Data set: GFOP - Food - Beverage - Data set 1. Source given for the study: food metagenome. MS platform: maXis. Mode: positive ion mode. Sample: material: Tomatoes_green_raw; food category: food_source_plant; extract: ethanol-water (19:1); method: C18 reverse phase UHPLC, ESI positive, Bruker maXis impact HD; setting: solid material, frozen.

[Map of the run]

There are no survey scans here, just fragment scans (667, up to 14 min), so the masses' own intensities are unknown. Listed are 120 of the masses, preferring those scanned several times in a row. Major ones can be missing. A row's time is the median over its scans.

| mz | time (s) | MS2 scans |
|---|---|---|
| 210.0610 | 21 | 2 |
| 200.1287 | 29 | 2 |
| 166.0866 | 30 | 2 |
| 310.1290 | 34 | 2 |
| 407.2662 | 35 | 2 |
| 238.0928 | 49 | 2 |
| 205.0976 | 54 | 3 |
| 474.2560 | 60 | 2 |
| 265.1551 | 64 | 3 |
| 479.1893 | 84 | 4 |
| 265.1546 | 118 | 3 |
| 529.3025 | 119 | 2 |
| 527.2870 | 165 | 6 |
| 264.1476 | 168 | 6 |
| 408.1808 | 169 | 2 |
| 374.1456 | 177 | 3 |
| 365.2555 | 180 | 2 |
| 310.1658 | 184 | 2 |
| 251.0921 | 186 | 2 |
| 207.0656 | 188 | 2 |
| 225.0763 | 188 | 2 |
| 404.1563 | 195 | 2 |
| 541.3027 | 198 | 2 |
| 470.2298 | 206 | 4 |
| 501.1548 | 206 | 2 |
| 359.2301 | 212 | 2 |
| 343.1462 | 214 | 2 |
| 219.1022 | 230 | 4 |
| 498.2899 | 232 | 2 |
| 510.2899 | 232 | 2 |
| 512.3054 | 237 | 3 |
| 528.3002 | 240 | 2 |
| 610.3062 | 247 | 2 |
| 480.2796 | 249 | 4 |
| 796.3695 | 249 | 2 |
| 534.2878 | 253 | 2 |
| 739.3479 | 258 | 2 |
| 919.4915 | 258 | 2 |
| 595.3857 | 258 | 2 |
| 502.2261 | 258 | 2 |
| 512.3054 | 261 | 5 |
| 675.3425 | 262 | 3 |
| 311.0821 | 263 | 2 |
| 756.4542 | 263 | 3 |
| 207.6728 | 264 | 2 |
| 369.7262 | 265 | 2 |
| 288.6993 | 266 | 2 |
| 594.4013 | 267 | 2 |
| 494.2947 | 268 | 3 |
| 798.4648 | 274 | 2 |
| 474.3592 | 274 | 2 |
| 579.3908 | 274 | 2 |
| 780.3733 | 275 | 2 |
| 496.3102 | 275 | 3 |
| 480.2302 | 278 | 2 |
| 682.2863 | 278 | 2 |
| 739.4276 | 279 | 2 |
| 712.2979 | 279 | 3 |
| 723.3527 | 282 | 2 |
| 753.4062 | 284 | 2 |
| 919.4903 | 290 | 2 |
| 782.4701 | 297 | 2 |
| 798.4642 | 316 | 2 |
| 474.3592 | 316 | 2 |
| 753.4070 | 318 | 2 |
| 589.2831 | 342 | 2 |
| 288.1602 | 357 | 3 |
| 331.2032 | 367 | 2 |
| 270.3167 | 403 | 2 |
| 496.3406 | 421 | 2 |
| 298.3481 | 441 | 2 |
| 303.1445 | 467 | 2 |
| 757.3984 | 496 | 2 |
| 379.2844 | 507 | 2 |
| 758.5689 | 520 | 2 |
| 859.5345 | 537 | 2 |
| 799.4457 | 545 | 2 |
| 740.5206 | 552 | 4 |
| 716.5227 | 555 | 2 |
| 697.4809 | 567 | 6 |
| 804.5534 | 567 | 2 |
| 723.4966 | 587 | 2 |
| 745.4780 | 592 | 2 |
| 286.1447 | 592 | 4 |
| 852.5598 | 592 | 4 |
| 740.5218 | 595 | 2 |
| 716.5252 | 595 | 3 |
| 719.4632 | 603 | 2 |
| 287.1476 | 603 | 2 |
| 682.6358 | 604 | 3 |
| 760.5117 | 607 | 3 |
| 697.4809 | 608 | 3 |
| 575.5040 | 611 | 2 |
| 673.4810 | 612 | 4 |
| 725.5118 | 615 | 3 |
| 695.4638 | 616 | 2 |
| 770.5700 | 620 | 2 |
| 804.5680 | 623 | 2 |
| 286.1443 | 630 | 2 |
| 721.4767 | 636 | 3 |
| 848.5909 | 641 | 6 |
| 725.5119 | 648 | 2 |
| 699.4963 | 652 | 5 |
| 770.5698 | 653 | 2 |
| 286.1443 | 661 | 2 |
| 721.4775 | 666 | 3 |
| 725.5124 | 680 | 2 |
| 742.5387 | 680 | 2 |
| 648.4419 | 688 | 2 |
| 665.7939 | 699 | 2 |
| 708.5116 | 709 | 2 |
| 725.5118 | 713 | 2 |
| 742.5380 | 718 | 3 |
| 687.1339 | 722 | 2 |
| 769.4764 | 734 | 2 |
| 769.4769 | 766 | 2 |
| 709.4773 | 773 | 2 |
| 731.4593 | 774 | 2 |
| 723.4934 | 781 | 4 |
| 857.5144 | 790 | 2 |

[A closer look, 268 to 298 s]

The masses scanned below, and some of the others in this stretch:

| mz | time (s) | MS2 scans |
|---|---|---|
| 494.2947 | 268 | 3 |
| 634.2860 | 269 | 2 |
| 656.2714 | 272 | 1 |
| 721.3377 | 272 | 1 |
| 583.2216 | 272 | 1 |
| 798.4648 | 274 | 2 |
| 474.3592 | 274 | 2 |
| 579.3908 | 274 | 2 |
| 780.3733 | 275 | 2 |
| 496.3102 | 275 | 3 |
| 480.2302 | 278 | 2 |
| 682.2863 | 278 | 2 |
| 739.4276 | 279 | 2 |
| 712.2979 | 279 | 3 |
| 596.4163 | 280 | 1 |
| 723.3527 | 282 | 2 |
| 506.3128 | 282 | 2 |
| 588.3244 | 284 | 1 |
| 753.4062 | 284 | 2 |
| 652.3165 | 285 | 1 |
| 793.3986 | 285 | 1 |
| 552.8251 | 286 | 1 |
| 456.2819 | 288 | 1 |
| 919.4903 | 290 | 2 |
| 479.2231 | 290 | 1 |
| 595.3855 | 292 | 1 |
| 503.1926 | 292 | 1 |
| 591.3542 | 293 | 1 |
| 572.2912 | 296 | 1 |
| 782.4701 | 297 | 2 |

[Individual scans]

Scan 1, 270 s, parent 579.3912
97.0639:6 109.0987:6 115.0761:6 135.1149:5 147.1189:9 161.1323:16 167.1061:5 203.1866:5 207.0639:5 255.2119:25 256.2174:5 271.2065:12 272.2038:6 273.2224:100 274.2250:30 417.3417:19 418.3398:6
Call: Assigned product ions: 273.2224 C19H29O+, 271.2065 C19H27O+, 161.1323 C12H17+. Likely Timosaponin a1, CC1CCC2(OC1)OC1CC3C4CCC5CC(OC6OC(CO)C(O)C(O)C6O)CCC5(C)C4CCC3(C)C1C2C or a close isomer (C33H54O8, [M+H]+).
Candidates, with the chance of each:
  Timosaponin a1, CC1CCC2(OC1)OC1CC3C4CCC5CC(OC6OC(CO)C(O)C(O)C6O)CCC5(C)C4CCC3(C)C1C2C as [M+H]+ (20%)
  Asparagoside B, CC(CCC1(O)OC2CC3C4CCC5CC(O)CCC5(C)C4CCC3(C)C2C1C)COC1OC(CO)C(O)C(O)C1O as [M+H-H2O]+ (7%)
  other (73%)

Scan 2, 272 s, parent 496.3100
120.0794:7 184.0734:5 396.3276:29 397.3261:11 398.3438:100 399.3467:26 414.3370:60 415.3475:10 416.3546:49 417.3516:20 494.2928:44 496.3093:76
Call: Peaks explained: 414.3370 C27H44NO2+, 396.3276 C27H42NO+. Tentative composition C27H46NO5S+.

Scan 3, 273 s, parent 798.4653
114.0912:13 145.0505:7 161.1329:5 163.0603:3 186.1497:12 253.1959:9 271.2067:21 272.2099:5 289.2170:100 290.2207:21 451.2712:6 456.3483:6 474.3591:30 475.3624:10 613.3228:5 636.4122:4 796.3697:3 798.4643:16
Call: Losses from the precursor: C12H20O10 to 474.3591. Assigned ions: 474.3591 C29H48NO4+, 289.2170 C19H29O2+, 271.2067 C19H27O+. Ion C41H68NO14+, likely [M+H]+ of C41H67NO14; structure open.

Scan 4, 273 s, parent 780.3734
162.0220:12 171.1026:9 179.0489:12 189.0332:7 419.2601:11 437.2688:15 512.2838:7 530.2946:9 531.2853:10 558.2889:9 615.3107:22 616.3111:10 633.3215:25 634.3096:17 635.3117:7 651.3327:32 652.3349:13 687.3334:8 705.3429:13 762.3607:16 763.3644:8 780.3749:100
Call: Losses from the precursor: H2O to 762.3607. No formula scored well. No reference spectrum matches.

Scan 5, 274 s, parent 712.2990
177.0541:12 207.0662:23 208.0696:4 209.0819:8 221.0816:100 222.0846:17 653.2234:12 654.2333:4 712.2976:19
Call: Losses from the precursor: C3H9N to 653.2234. Fragments: 653.2234 C34H37O13+, 221.0816 C12H13O4+, 177.0541 C10H9O3+. Tentative composition C37H46NO13+.

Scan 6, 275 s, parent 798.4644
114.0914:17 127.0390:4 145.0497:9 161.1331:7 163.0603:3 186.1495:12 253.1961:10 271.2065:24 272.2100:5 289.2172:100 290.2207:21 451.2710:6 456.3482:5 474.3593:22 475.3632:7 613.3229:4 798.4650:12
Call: Losses from the precursor: C12H20O10 to 474.3593. Peaks explained: 474.3593 C29H48NO4+, 289.2172 C19H29O2+, 271.2065 C19H27O+, 114.0914 C6H12NO+. Ion C41H68NO14+, likely [M+H]+ of C41H67NO14; structure open.

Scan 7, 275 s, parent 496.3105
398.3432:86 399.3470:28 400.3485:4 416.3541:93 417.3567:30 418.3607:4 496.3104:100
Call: Losses from the precursor: SO3 to 416.3541. Fragment formulas: 416.3541 C27H46NO2+, 398.3432 C27H44NO+. Tentative composition C27H46NO5S+.
Candidates for C27H45NO5S [M+H]+, with the chance of each:
  CC(C)CCCC(C)C1CCC2C3CC(=NO)C4=CC(OS(=O)(=O)O)CCC4(C)C3CCC12C (10%)
  CC1CCC2C(C)C3CCC4C(CC5C4CC(O)C4CC(OS(=O)(=O)O)CCC45C)C3CN2C1 (in silico) (5%)
  other (85%)

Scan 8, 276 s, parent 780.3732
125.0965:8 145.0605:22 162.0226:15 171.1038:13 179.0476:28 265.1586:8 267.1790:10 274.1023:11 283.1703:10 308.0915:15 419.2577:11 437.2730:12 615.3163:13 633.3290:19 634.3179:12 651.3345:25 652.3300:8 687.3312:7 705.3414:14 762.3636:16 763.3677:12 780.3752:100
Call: Losses from the precursor: H2O to 762.3636, C2H5NO2 to 705.3414. Fragments with one fitting formula: 145.0605 C5H9N2O3+, 125.0965 C8H13O+. No formula scored well. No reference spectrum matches.

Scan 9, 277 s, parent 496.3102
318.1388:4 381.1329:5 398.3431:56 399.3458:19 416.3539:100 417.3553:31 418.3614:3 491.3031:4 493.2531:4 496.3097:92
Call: Losses from the precursor: SO3 to 416.3539. Assigned ions: 416.3539 C27H46NO2+, 398.3431 C27H44NO+. Tentative composition C27H46NO5S+.
Candidates for C27H45NO5S [M+H]+, with the chance of each:
  CC(C)CCCC(C)C1CCC2C3CC(=NO)C4=CC(OS(=O)(=O)O)CCC4(C)C3CCC12C (10%)
  CC1CCC2C(C)C3CCC4C(CC5C4CC(O)C4CC(OS(=O)(=O)O)CCC45C)C3CN2C1 (in silico) (5%)
  other (85%)

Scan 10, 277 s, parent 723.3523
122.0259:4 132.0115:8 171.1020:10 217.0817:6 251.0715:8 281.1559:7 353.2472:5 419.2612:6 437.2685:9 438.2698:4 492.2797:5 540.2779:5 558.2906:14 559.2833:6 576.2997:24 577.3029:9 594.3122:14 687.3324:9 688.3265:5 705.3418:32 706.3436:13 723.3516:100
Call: Losses from the precursor: H2O to 705.3418. Fragments with one fitting formula: 171.1020 C9H15O3+. Formula candidates: C42H51ClF3N2O3+, score 0.50; C41H51F3N2O4P+, score 0.50. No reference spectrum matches.

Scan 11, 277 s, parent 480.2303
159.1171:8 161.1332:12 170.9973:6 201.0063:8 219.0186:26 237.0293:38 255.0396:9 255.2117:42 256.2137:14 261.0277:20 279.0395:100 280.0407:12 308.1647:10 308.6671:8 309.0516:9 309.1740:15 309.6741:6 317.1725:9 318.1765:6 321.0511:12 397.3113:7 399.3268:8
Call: Fragments with one fitting formula: 161.1332 C12H17+, 159.1171 C12H15+. No formula scored well. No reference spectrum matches.

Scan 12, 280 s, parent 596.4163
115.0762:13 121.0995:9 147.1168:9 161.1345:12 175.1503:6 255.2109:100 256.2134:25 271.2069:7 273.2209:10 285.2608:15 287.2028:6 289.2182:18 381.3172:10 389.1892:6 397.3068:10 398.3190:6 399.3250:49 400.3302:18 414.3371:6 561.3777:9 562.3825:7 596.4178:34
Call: Fragments: 399.3250 C27H43O2+, 255.2109 C19H27+, 115.0762 C6H11O2+. Ion C33H58NO8+, likely [M+NH4]+ of C33H54O8; structure open.

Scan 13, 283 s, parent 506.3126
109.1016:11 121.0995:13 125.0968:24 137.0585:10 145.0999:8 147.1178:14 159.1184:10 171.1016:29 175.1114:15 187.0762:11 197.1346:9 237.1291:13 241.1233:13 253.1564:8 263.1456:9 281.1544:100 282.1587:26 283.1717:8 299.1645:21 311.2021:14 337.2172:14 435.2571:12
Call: Assigned ions: 299.1645 C19H23O3+, 175.1114 C12H15O+, 171.1016 C9H15O3+, 125.0968 C8H13O+. Ion C28H44NO7+, likely [M+NH4]+ of C28H40O7; structure open.

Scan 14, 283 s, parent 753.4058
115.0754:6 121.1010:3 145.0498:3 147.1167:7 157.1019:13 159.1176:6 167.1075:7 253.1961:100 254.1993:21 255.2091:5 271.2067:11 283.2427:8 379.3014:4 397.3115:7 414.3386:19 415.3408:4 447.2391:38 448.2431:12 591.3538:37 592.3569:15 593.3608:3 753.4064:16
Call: Losses from the precursor: C6H10O5 to 591.3538. Assigned ions: 591.3538 C33H51O9+, 447.2391 C25H35O7+, 253.1961 C19H25+, 157.1019 C12H13+. Ion C39H61O14+, likely [M+H]+ of C39H60O14; structure open. Class: Steroids and steroid derivatives.

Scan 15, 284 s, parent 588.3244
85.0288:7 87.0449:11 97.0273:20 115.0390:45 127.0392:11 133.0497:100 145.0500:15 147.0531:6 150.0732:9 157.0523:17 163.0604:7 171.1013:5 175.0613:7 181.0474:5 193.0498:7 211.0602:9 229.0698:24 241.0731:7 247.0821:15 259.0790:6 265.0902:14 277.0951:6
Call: Fragments with one fitting formula: 133.0497 C5H9O4+, 127.0392 C6H7O3+, 115.0390 C5H7O3+, 85.0288 C4H5O2+. No formula scored well. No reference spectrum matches.

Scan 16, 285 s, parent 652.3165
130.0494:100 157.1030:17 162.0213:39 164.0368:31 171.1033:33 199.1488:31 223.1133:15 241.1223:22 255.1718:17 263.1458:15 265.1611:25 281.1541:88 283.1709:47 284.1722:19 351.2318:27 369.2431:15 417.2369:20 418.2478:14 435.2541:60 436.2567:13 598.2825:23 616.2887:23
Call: Losses from the precursor: 3 H2O to 598.2825. Ion C33H50NO10S+, likely [M+H]+ of C33H49NO10S; structure open.

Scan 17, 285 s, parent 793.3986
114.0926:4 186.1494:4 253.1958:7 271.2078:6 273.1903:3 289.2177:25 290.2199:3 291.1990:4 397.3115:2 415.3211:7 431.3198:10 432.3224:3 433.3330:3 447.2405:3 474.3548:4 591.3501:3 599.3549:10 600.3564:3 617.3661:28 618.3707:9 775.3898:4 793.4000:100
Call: Losses from the precursor: C6H8O6 to 617.3661. Tentative composition C39H62NaO15+.

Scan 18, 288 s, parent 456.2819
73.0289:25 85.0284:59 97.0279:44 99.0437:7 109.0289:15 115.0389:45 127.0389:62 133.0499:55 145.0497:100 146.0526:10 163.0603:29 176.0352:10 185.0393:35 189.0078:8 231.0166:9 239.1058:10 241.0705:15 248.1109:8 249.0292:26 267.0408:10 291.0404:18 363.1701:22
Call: Assigned ions: 145.0497 C6H9O4+, 133.0499 C5H9O4+, 127.0389 C6H7O3+, 85.0284 C4H5O2+. [M+NH4]+ of C20H38O10; a weak lead is CCCCCCCCOC1OC(COC2OC(C)C(O)C(O)C2O)C(O)C(O)C1O or something close to it. Class: Fatty Acyls.

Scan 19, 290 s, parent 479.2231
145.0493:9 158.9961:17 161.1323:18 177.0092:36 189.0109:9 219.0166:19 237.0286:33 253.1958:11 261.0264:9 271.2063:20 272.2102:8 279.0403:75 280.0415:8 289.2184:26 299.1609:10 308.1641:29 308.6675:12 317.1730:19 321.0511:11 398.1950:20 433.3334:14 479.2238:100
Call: Fragments with one fitting formula: 161.1323 C12H17+. No formula scored well. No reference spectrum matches.

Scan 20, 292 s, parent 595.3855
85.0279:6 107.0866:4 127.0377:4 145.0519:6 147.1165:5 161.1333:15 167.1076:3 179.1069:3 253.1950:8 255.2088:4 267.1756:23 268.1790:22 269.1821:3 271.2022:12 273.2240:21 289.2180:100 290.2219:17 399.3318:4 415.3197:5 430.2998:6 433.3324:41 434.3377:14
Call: Losses from the precursor: C6H10O5 to 433.3324. Fragments with one fitting formula: 85.0279 C4H5O2+. No formula scored well. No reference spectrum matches.

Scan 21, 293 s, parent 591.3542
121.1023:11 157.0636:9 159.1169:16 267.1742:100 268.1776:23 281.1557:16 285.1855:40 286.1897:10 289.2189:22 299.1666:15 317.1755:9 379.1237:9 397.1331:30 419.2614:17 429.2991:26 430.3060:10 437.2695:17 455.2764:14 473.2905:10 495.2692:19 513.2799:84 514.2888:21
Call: Losses from the precursor: C6H10O5 to 429.2991. Fragments with one fitting formula: 159.1169 C12H15+. No formula scored well. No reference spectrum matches.

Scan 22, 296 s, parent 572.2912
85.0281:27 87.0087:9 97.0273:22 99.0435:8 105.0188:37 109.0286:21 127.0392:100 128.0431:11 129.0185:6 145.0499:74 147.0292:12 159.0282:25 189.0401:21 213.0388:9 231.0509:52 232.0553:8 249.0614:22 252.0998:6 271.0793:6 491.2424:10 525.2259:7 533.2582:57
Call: Assigned product ions: 231.0509 C9H11O7+, 145.0499 C6H9O4+, 127.0392 C6H7O3+, 105.0188 C3H5O4+. Tentative composition C24H46NO14+.

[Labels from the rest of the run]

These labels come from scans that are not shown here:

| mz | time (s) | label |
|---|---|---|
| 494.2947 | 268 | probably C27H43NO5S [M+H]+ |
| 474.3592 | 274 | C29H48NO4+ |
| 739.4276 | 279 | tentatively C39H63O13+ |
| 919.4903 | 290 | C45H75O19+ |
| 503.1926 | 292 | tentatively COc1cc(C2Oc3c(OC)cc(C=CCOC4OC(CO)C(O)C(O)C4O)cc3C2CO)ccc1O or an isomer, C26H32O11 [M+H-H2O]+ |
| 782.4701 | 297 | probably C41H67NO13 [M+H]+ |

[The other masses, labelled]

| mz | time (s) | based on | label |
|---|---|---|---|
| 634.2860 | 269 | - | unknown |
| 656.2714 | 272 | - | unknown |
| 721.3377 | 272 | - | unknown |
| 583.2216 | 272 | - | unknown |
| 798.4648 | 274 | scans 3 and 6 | probably C41H67NO14 [M+H]+ |
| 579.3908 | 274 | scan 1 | likely Timosaponin a1 or an isomer, C33H54O8 [M+H]+ |
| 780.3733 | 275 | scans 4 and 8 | unknown |
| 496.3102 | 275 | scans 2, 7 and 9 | tentatively C27H46NO5S+ |
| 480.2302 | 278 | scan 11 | unknown |
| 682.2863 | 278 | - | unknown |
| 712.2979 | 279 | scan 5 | tentatively C37H46NO13+ |
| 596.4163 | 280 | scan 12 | probably C33H54O8 [M+NH4]+ |
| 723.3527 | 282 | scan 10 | unknown |
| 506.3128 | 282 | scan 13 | probably C28H40O7 [M+NH4]+ |
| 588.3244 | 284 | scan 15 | unknown |
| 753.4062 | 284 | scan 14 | probably C39H60O14 [M+H]+ |
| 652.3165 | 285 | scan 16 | probably C33H49NO10S [M+H]+ |
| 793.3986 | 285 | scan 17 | tentatively C39H62NaO15+ |
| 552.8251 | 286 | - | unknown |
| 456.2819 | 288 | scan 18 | tentatively CCCCCCCCOC1OC(COC2OC(C)C(O)C(O)C2O)C(O)C(O)C1O or an isomer, C20H38O10 [M+NH4]+ |
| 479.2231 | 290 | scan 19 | unknown |
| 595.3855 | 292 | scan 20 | unknown |
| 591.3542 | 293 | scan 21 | unknown |
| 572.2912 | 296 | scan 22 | tentatively C24H46NO14+ |